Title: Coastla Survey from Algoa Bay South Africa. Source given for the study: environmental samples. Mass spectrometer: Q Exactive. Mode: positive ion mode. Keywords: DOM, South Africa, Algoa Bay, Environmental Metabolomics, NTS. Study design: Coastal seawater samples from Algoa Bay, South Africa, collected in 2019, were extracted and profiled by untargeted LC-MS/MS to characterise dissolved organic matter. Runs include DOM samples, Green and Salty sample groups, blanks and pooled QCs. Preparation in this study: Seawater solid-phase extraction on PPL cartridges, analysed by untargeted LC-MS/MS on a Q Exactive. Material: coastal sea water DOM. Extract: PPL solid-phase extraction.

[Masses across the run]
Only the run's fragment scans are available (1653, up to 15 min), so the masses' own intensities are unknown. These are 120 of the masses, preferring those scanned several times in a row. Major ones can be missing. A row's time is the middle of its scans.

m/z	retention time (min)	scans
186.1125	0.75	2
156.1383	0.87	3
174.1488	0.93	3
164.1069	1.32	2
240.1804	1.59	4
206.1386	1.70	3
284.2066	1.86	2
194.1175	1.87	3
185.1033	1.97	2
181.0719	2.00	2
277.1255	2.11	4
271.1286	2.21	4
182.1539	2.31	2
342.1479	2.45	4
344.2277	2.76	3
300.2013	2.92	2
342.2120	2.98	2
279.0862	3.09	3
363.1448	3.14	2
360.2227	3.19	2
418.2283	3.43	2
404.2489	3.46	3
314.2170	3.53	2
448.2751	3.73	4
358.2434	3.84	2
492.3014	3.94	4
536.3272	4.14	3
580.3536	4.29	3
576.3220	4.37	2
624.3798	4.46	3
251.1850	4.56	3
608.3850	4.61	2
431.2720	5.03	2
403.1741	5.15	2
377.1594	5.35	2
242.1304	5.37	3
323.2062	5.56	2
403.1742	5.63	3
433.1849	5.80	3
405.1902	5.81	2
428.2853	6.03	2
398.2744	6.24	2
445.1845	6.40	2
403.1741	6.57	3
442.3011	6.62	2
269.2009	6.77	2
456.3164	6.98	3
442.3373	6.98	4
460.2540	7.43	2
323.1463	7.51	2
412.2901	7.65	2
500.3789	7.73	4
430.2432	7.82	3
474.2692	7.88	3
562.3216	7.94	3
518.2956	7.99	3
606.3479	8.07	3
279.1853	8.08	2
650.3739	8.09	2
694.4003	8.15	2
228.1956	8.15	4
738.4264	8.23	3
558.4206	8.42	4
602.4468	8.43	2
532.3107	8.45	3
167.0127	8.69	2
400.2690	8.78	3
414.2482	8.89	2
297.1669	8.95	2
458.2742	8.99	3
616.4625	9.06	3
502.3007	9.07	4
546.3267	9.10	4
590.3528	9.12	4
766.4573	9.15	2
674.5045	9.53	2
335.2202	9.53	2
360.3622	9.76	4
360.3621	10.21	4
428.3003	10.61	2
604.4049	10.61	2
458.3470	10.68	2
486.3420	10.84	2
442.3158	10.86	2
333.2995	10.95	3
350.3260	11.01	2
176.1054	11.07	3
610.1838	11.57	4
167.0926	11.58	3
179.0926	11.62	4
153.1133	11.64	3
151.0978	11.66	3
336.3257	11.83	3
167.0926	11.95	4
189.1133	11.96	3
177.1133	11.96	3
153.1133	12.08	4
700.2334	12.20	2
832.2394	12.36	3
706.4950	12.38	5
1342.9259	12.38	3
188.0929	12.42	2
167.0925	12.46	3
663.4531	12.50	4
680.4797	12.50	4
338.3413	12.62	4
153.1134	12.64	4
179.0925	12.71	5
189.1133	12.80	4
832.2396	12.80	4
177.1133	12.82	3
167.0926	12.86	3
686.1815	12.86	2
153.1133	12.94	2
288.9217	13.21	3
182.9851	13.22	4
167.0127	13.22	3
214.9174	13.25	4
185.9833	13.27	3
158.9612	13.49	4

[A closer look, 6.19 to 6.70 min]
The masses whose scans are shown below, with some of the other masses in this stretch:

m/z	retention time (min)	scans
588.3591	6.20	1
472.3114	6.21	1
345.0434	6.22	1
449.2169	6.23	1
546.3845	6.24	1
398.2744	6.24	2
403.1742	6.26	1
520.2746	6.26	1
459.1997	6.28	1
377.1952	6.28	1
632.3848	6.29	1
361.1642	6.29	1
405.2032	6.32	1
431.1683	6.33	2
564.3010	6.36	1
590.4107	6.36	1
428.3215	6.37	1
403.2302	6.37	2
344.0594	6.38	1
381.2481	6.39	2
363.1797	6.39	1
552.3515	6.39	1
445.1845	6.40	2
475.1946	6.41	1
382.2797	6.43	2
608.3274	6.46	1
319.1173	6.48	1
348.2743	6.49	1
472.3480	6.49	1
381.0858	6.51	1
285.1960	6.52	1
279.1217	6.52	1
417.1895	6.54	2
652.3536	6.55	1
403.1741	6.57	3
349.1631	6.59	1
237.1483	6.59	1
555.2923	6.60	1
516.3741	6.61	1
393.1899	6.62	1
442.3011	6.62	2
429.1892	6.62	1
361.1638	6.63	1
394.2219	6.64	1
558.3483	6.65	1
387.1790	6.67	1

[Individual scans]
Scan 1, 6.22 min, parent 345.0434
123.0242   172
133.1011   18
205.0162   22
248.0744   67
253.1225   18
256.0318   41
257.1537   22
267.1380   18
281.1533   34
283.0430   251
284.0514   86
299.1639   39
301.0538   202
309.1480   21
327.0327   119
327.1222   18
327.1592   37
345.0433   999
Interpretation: Likely formula C17H10ClFN2O3 ([M+H]+, ion C17H11ClFN2O3+). (p = 0.72).
Fragment ions: 345.0433 C17H11ClFN2O3+ (precursor) | 301.0538 C16H11ClFN2O+ (loss of CO2) | 284.0514 C16H10ClFN2+• | 283.0430 C16H9ClFN2+ (loss of CH2O3) | 248.0744 C16H9FN2+• | 205.0162 C10H6ClN2O+
Structure candidates for C17H10ClFN2O3 [M+H]+, most likely first: O=C(c1ccccc1F)c1cc(Cl)ccc1-n1cncc1C(=O)O (in silico) 6% | O=C(c1ccccc1F)c1cc(Cl)ccc1-n1ccnc1C(=O)O (in silico) 5% | something else 89%

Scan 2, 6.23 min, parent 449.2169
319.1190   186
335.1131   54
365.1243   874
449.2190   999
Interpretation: Tentative formulas, best first: C24H33O8+ 0.82. If right, neutral C24H32O8, [M+H]+. Assuming C24H33O8+: assigned product ions: 365.1243 C18H21O8+, 335.1131 C17H19O7+, 319.1190 C17H19O6+. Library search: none.

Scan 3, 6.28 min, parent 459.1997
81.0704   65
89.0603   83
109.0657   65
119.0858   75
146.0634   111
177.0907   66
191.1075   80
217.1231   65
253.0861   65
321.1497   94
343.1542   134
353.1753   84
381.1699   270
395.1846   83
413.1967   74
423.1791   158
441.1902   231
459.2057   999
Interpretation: Neutral losses: H2O to 441.1902, 2 H2O to 423.1791, CH2O2 + H2O to 395.1846. Low-mass fragments fit 119.0858 C9H11+, 89.0603 C4H9O2+, 81.0704 C6H9+. Possible markers: 89.0603 (polyethylene glycol unit). Tentative formulas, best first: C24H28N4NaO4+ 0.29. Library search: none.

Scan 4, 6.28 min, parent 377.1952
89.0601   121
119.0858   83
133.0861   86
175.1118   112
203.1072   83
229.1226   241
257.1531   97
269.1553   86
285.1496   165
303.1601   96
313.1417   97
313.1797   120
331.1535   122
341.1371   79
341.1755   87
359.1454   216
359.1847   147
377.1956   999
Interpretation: Likely formula C21H28O6 ([M+H]+, ion C21H29O6+). (p = 0.84).
Fragment ions: 377.1956 C21H29O6+ (precursor) | 341.1755 C21H25O4+ (loss of 2 H2O) | 313.1797 C20H25O3+ (loss of CH2O2 + H2O) | 303.1601 C18H23O4+ (loss of C3H6O2) | 285.1496 C18H21O3+ (loss of C3H8O3) | 229.1226 C15H17O2+ | 203.1072 C13H15O2+ | 175.1118 C12H15O+ | 119.0858 C9H11+

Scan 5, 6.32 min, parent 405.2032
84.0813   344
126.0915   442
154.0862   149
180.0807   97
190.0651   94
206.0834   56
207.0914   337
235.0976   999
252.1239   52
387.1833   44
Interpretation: Likely formula C22H24N6O2 ([M+H]+, ion C22H25N6O2+). (p = 0.71).
Fragment ions: 252.1239 C14H14N5+ | 235.0976 C14H11N4+ | 207.0914 C14H11N2+ | 190.0651 C14H8N+ | 180.0807 C13H10N+ | 154.0862 C8H12NO2+ | 126.0915 C7H12NO+ | 84.0813 C5H10N+

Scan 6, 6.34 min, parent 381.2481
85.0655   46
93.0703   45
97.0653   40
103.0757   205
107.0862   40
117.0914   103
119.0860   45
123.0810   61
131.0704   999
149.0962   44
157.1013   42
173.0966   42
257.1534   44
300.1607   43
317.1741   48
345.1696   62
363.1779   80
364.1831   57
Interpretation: Best ion formula, uncertain: C18H37O8+. (p = 0.59).
Fragment ions: 173.0966 C12H13O+ | 157.1013 C12H13+ | 149.0962 C10H13O+ | 131.0704 C6H11O3+ | 123.0810 C8H11O+ | 119.0860 C9H11+ | 117.0914 C6H13O2+ | 107.0862 C8H11+ | 103.0757 C5H11O2+ | 97.0653 C6H9O+ | 93.0703 C7H9+ | 85.0655 C5H9O+

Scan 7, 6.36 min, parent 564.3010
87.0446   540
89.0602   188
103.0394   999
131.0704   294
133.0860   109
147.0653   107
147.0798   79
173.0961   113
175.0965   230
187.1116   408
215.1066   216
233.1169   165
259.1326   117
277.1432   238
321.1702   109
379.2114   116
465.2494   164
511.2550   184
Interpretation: Likely formula C26H42O12 ([M+NH4]+, ion C26H46NO12+). (p = 0.89).
Fragment ions: 511.2550 C26H39O10+ (loss of 2 H2O + NH3) | 465.2494 C25H37O8+ | 277.1432 C16H21O4+ | 259.1326 C16H19O3+ | 233.1169 C14H17O3+ | 215.1066 C14H15O2+ | 187.1116 C13H15O+ | 175.0965 C8H15O4+ | 173.0961 C12H13O+ | 147.0798 C10H11O+ | 147.0653 C6H11O4+ | 133.0860 C6H13O3+ | 131.0704 C6H11O3+ | 103.0394 C4H7O3+ | 89.0602 C4H9O2+ | 87.0446 C4H7O2+

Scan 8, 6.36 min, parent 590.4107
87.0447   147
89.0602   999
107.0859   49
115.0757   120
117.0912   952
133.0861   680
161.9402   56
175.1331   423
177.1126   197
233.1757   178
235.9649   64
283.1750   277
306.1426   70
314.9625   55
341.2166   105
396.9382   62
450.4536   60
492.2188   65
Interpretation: Best ion formula, uncertain: C27H60NO12+. (p = 0.51).
Fragment ions: 283.1750 C12H27O7+ | 233.1757 C12H25O4+ | 177.1126 C8H17O4+ | 175.1331 C9H19O3+ | 133.0861 C6H13O3+ | 117.0912 C6H13O2+ | 115.0757 C6H11O2+ | 107.0859 C8H11+ | 89.0602 C4H9O2+ | 87.0447 C4H7O2+

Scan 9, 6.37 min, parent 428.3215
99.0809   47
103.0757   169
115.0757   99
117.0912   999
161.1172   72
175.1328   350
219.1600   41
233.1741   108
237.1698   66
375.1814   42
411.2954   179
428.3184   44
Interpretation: Likely formula C20H42O8 ([M+NH4]+, ion C20H46NO8+). A better scan would help confirm this. (p = 0.77).
Fragment ions: 428.3184 C20H46NO8+ (precursor) | 411.2954 C20H43O8+ (loss of NH3) | 237.1698 C11H25O5+ | 219.1600 C11H23O4+ | 175.1328 C9H19O3+ | 161.1172 C8H17O3+ | 117.0912 C6H13O2+ | 115.0757 C6H11O2+ | 103.0757 C5H11O2+ | 99.0809 C6H11O+

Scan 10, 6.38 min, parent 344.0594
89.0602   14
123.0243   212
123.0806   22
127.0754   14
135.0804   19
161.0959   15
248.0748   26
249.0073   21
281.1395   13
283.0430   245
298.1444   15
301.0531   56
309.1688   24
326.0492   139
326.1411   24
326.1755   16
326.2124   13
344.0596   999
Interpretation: Neutral losses: H2O to 326.0492. Low-mass fragments fit 135.0804 C9H11O+, 127.0754 C7H11O2+, 123.0806 C8H11O+, 89.0602 C4H9O2+. Formula: undetermined. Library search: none.

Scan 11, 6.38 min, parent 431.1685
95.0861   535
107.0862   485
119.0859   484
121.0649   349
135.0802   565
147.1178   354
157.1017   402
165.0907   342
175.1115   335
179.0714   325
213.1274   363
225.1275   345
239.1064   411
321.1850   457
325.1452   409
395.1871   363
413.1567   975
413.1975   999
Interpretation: Low-mass fragments fit 157.1017 C12H13+, 121.0649 C8H9O+, 119.0859 C9H11+, 107.0862 C8H11+, 95.0861 C7H11+. Formula: undetermined. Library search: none.

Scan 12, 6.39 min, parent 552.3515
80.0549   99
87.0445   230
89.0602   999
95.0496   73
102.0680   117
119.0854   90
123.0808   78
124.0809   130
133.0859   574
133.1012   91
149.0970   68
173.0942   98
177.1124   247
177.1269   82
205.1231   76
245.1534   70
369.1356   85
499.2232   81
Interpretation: Low-mass fragments fit 133.1012 C10H13+, 133.0859 C6H13O3+, 123.0808 C8H11O+, 119.0854 C9H11+, 95.0496 C6H7O+, 89.0602 C4H9O2+, 87.0445 C4H7O2+. Possible markers: 133.0859 (polyethylene glycol unit), 89.0602 (polyethylene glycol unit). Tentative formulas, best first: C30H50NO8+ 0.15. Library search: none.

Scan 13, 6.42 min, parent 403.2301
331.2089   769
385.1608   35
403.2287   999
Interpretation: Tentative formulas, best first: C24H35O3S+ 0.36. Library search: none.

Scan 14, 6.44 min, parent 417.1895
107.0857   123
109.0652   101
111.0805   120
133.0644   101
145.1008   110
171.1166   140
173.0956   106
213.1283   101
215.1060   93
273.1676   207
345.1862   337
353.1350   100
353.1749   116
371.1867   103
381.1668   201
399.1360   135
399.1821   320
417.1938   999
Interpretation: Neutral losses: CH2O2 + H2O to 353.1749. Low-mass fragments fit 111.0805 C7H11O+, 109.0652 C7H9O+, 107.0857 C8H11+. Formula: undetermined. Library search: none.

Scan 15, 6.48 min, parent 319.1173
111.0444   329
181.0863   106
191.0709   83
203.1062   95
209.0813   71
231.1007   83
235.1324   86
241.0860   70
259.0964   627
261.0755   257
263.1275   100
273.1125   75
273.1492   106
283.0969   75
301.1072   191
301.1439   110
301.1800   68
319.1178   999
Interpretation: The ion is C17H19O6+. May be an in-source fragment. (p = 0.99).
Fragment ions: 319.1178 C17H19O6+ (precursor) | 301.1072 C17H17O5+ (loss of H2O) | 283.0969 C17H15O4+ (loss of 2 H2O) | 273.1125 C16H17O4+ (loss of CH2O2) | 263.1275 C15H19O4+ (loss of C2O2) | 261.0755 C14H13O5+ (loss of C3H6O) | 259.0964 C15H15O4+ (loss of C2H4O2) | 241.0860 C15H13O3+ (loss of C2H6O3) | 235.1324 C14H19O3+ (loss of C3O3) | 209.0813 C11H13O4+ | 203.1062 C13H15O2+ | 191.0709 C11H11O3+ | 181.0863 C10H13O3+ | 111.0444 C6H7O2+

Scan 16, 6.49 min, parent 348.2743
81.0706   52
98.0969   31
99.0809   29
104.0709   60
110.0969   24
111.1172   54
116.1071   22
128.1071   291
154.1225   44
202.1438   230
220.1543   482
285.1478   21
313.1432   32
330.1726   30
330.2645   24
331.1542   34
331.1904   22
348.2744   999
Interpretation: Best ion formula, uncertain: C18H38NO5+. (p = 0.84).
Fragment ions: 348.2744 C18H38NO5+ (precursor) | 330.2645 C18H36NO4+ (loss of H2O) | 220.1543 C10H22NO4+ | 202.1438 C10H20NO3+ | 154.1225 C9H16NO+ | 128.1071 C7H14NO+ | 116.1071 C6H14NO+ | 111.1172 C8H15+ | 110.0969 C7H12N+ | 104.0709 C4H10NO2+ | 99.0809 C6H11O+ | 98.0969 C6H12N+ | 81.0706 C6H9+

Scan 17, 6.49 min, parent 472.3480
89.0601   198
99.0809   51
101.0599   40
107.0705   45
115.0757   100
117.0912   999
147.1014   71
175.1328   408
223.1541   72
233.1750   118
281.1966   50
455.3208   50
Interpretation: Likely formula C22H46O9 ([M+NH4]+, ion C22H50NO9+). (p = 0.98). Class: Organooxygen compounds.
Fragment ions: 281.1966 C13H29O6+ | 233.1750 C12H25O4+ | 223.1541 C10H23O5+ | 175.1328 C9H19O3+ | 147.1014 C7H15O3+ | 117.0912 C6H13O2+ | 115.0757 C6H11O2+ | 107.0705 C4H11O3+ | 101.0599 C5H9O2+ | 99.0809 C6H11O+ | 89.0601 C4H9O2+
Structure candidates for C22H46O9 [M+NH4]+, most likely first: CC(CO)OCC(C)OCC(C)OCC(C)OCC(C)OCC(C)OCCOCCO (in silico) 9% | COCC(O)COC(C)COC(C)COC(C)COC(C)COC(C)COC(C)CO 4% | something else 87%

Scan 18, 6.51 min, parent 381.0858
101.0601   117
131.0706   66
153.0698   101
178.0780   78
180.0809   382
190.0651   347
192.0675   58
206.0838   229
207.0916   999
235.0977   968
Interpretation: Tentatively O=C(O)c1c(Cl)ncn1Cc1ccc(-c2ccccc2-c2nn[nH]n2)cc1 or a related isomer (C18H13ClN6O2, [M+H]+). (p = 0.50).
Fragment ions: 235.0977 C14H11N4+ | 207.0916 C14H11N2+ | 206.0838 C14H10N2+• | 190.0651 C14H8N+ | 180.0809 C13H10N+ | 153.0698 C12H9+
Structure candidates for C18H13ClN6O2 [M+H]+, most likely first: O=C(O)c1c(Cl)ncn1Cc1ccc(-c2ccccc2-c2nn[nH]n2)cc1 18% | O=c1[nH]c(=O)n(Cc2ccc(-c3ccccc3-c3nn[nH]n3)cc2)cc1Cl (in silico) 3% | something else 79%

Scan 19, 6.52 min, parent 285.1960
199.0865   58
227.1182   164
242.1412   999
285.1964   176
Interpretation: Likely formula C18H24N2O ([M+H]+, ion C18H25N2O+). (p = 0.94).
Fragment ions: 285.1964 C18H25N2O+ (precursor) | 242.1412 C15H18N2O+• | 227.1182 C14H15N2O+ (loss of C4H10) | 199.0865 C12H11N2O+ (loss of C6H14)

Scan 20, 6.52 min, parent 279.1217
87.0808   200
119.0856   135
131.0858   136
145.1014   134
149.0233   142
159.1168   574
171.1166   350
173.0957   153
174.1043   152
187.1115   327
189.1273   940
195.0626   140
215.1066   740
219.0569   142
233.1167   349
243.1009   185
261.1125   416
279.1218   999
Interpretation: Best ion formula, uncertain: C15H19O5+. A better scan would help confirm this. (p = 0.73).
Fragment ions: 279.1218 C15H19O5+ (precursor) | 261.1125 C15H17O4+ (loss of H2O) | 215.1066 C14H15O2+ (loss of CH2O2 + H2O) | 189.1273 C13H17O+ (loss of C2H2O4) | 187.1115 C13H15O+ (loss of C2H4O4) | 174.1043 C12H14O+• | 173.0957 C12H13O+ | 171.1166 C13H15+ | 159.1168 C12H15+ | 149.0233 C8H5O3+ | 145.1014 C11H13+ | 131.0858 C10H11+ | 119.0856 C9H11+ | 87.0808 C5H11O+

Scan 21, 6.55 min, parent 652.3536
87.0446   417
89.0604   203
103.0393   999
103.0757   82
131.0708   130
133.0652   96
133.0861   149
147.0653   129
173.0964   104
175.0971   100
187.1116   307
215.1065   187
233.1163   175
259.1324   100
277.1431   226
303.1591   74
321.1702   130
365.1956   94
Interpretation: Best ion formula, uncertain: C30H54NO14+. This spectrum alone may not be enough to confirm it. (p = 0.71).
Fragment ions: 321.1702 C18H25O5+ | 303.1591 C18H23O4+ | 277.1431 C16H21O4+ | 215.1065 C14H15O2+ | 187.1116 C13H15O+ | 175.0971 C8H15O4+ | 173.0964 C12H13O+ | 147.0653 C6H11O4+ | 133.0861 C6H13O3+ | 133.0652 C9H9O+ | 131.0708 C6H11O3+ | 103.0757 C5H11O2+ | 103.0393 C4H7O3+ | 89.0604 C4H9O2+ | 87.0446 C4H7O2+

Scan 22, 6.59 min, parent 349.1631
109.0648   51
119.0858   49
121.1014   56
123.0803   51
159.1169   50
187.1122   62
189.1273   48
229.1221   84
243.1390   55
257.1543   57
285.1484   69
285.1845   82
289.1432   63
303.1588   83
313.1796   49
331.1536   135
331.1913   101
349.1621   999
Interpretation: Neutral losses: H2O to 331.1536, CH2O2 to 303.1588, C2H4O2 to 289.1432, CH2O2 + H2O to 285.1484. Low-mass fragments fit 159.1169 C12H15+, 123.0803 C8H11O+, 121.1014 C9H13+, 119.0858 C9H11+, 109.0648 C7H9O+. Formula: undetermined. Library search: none.

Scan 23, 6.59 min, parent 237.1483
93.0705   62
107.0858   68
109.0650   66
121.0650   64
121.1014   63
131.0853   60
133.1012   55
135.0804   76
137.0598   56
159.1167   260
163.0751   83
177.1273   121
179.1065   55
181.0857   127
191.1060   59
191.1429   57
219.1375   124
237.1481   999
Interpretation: Likely formula C14H20O3 ([M+H]+, ion C14H21O3+). (p = 0.89).
Fragment ions: 237.1481 C14H21O3+ (precursor) | 219.1375 C14H19O2+ (loss of H2O) | 191.1429 C13H19O+ (loss of CH2O2) | 181.0857 C10H13O3+ (loss of C4H8) | 179.1065 C11H15O2+ (loss of C3H6O) | 177.1273 C12H17O+ (loss of C2H4O2) | 163.0751 C10H11O2+ (loss of C4H10O) | 159.1167 C12H15+ (loss of C2H6O3) | 137.0598 C8H9O2+ | 135.0804 C9H11O+ | 133.1012 C10H13+ | 131.0853 C10H11+ | 121.1014 C9H13+ | 121.0650 C8H9O+ | 109.0650 C7H9O+ | 107.0858 C8H11+ | 93.0705 C7H9+

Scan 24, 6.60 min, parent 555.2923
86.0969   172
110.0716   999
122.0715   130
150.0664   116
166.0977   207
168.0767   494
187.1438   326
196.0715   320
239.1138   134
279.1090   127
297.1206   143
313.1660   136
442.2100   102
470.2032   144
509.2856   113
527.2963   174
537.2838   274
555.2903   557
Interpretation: Neutral losses: H2O to 537.2838. Low-mass fragments fit 168.0767 C7H10N3O2+, 166.0977 C8H12N3O+, 122.0715 C6H8N3+, 110.0716 C5H8N3+, 86.0969 C5H12N+. Possible markers: 110.0716 (histidine immonium), 86.0969 (leucine or isoleucine immonium). Formula: undetermined. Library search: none.

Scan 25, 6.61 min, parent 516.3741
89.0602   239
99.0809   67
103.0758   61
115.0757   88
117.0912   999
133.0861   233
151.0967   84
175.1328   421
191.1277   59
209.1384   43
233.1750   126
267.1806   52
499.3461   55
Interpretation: Likely formula C24H50O10 ([M+NH4]+, ion C24H54NO10+). (p = 0.96).
Fragment ions: 267.1806 C12H27O6+ | 233.1750 C12H25O4+ | 209.1384 C9H21O5+ | 191.1277 C9H19O4+ | 175.1328 C9H19O3+ | 151.0967 C6H15O4+ | 133.0861 C6H13O3+ | 117.0912 C6H13O2+ | 115.0757 C6H11O2+ | 103.0758 C5H11O2+ | 99.0809 C6H11O+ | 89.0602 C4H9O2+

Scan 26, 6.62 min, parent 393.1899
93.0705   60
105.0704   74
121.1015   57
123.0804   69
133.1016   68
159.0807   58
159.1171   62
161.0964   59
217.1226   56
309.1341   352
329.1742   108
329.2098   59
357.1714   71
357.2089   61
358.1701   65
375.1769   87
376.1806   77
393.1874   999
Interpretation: Neutral losses: CH2O2 + H2O to 329.1742. Low-mass fragments fit 159.1171 C12H15+, 133.1016 C10H13+, 123.0804 C8H11O+, 121.1015 C9H13+, 105.0704 C8H9+, 93.0705 C7H9+. Formula: undetermined. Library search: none.

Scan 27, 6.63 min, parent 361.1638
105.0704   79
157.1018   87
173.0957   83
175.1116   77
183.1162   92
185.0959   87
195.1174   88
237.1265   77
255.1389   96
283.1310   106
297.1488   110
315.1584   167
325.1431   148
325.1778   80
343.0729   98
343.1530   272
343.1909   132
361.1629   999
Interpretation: Neutral losses: 2 H2O to 325.1431, CH2O2 to 315.1584, CH2O2 + H2O to 297.1488. Low-mass fragments fit 157.1018 C12H13+, 105.0704 C8H9+. Formula: undetermined. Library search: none.

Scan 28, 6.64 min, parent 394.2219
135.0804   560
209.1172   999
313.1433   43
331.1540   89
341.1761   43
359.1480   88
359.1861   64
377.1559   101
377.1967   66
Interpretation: Likely Bisphenol A bis(2,3-dihydroxypropyl) ether, CC(C)(c1ccc(OCC(O)CO)cc1)c1ccc(OCC(O)CO)cc1 or a close isomer (C21H28O6, [M+NH4]+). (p = 0.89).
Fragment ions: 377.1967 C21H29O6+ (loss of NH3) | 359.1861 C21H27O5+ (loss of H2O + NH3) | 341.1761 C21H25O4+ (loss of 2 H2O + NH3) | 331.1540 C19H23O5+ | 313.1433 C19H21O4+ | 209.1172 C12H17O3+ | 135.0804 C9H11O+
Structure candidates for C21H28O6 [M+NH4]+, most likely first: Bisphenol A bis(2,3-dihydroxypropyl) ether, CC(C)(c1ccc(OCC(O)CO)cc1)c1ccc(OCC(O)CO)cc1 44% | something else 56%

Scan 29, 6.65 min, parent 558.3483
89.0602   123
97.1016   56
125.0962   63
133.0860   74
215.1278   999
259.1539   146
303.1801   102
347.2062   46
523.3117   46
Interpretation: Likely formula C25H48O12 ([M+NH4]+, ion C25H52NO12+). (p = 1.00).
Fragment ions: 523.3117 C25H47O11+ (loss of H2O + NH3) | 303.1801 C15H27O6+ | 259.1539 C13H23O5+ | 215.1278 C11H19O4+ | 133.0860 C6H13O3+ | 125.0962 C8H13O+ | 97.1016 C7H13+ | 89.0602 C4H9O2+
Structure candidates for C25H48O12 [M+NH4]+, most likely first: O=C(O)CCCCCCCC(=O)OCCOCCOCCOCCOCCOCCOCCOCCO (in silico) 13% | O=C(CCCCCCCC(=O)OCCOCCOCCOCCO)OCCOCCOCCOCCO (in silico) 9% | something else 78%

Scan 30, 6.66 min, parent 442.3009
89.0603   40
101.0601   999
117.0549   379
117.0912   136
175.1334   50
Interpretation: Likely formula C20H40O9 ([M+NH4]+, ion C20H44NO9+). (p = 0.83).
Fragment ions: 175.1334 C9H19O3+ | 117.0912 C6H13O2+ | 117.0549 C5H9O3+ | 101.0601 C5H9O2+ | 89.0603 C4H9O2+

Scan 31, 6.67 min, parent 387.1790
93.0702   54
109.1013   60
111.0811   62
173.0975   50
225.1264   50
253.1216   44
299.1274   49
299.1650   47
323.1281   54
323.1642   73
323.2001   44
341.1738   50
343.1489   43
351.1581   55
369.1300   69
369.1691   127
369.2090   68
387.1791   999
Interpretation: Likely formula C20H28O6 ([M+Na]+, ion C20H28NaO6+). A better scan would help confirm this. (p = 0.86).
Fragment ions: 387.1791 C20H28NaO6+ (precursor) | 369.1691 C20H26NaO5+ (loss of H2O) | 341.1738 C19H26NaO4+ (loss of CH2O2) | 299.1650 C19H23O3+ | 299.1274 C18H19O4+ | 225.1264 C14H18NaO+ | 111.0811 C7H11O+ | 109.1013 C8H13+ | 93.0702 C7H9+

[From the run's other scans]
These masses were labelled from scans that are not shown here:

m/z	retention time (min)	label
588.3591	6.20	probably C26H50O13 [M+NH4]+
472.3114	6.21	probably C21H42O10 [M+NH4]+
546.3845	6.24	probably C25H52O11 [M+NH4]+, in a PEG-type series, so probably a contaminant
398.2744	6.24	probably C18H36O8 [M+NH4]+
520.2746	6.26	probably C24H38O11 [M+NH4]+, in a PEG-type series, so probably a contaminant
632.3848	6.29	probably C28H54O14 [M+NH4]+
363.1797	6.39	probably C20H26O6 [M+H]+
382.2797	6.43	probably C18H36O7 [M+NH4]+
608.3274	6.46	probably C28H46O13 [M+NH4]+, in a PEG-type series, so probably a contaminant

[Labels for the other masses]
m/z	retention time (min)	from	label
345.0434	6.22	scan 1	probably C17H10ClFN2O3 [M+H]+
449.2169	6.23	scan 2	unknown
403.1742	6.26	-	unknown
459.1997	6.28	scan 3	unknown
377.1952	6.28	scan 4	probably C21H28O6 [M+H]+
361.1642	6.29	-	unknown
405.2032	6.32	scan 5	probably C22H24N6O2 [M+H]+
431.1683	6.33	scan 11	unknown
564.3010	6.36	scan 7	probably C26H42O12 [M+NH4]+, in a PEG-type series, so probably a contaminant
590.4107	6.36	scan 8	tentatively C27H60NO12+, in a PEG-type series, so probably a contaminant
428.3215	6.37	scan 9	probably C20H42O8 [M+NH4]+, in a PEG-type series, so probably a contaminant
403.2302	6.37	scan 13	unknown
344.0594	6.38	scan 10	unknown
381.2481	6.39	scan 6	tentatively C18H37O8+
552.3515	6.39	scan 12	unknown
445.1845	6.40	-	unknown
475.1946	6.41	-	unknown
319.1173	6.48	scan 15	C17H19O6+
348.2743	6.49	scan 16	tentatively C18H38NO5+
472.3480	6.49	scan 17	probably C22H46O9 [M+NH4]+, in a PEG-type series, so probably a contaminant
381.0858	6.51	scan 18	tentatively O=C(O)c1c(Cl)ncn1Cc1ccc(-c2ccccc2-c2nn[nH]n2)cc1 or an isomer, C18H13ClN6O2 [M+H]+
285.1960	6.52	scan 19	probably C18H24N2O [M+H]+
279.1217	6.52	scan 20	tentatively C15H19O5+
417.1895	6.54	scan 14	unknown
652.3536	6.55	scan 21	tentatively C30H54NO14+, in a PEG-type series, so probably a contaminant
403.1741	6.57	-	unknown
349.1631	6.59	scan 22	unknown
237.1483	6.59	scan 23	probably C14H20O3 [M+H]+
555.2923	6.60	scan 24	unknown
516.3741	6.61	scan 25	probably C24H50O10 [M+NH4]+, in a PEG-type series, so probably a contaminant
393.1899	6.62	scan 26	unknown
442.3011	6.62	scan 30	probably C20H40O9 [M+NH4]+
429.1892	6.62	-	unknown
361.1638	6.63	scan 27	unknown
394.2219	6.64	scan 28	likely Bisphenol A bis(2,3-dihydroxypropyl) ether or an isomer, C21H28O6 [M+NH4]+, usually a lab contaminant
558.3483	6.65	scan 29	probably C25H48O12 [M+NH4]+, in a PEG-type series, so probably a contaminant
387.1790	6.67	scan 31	probably C20H28O6 [M+Na]+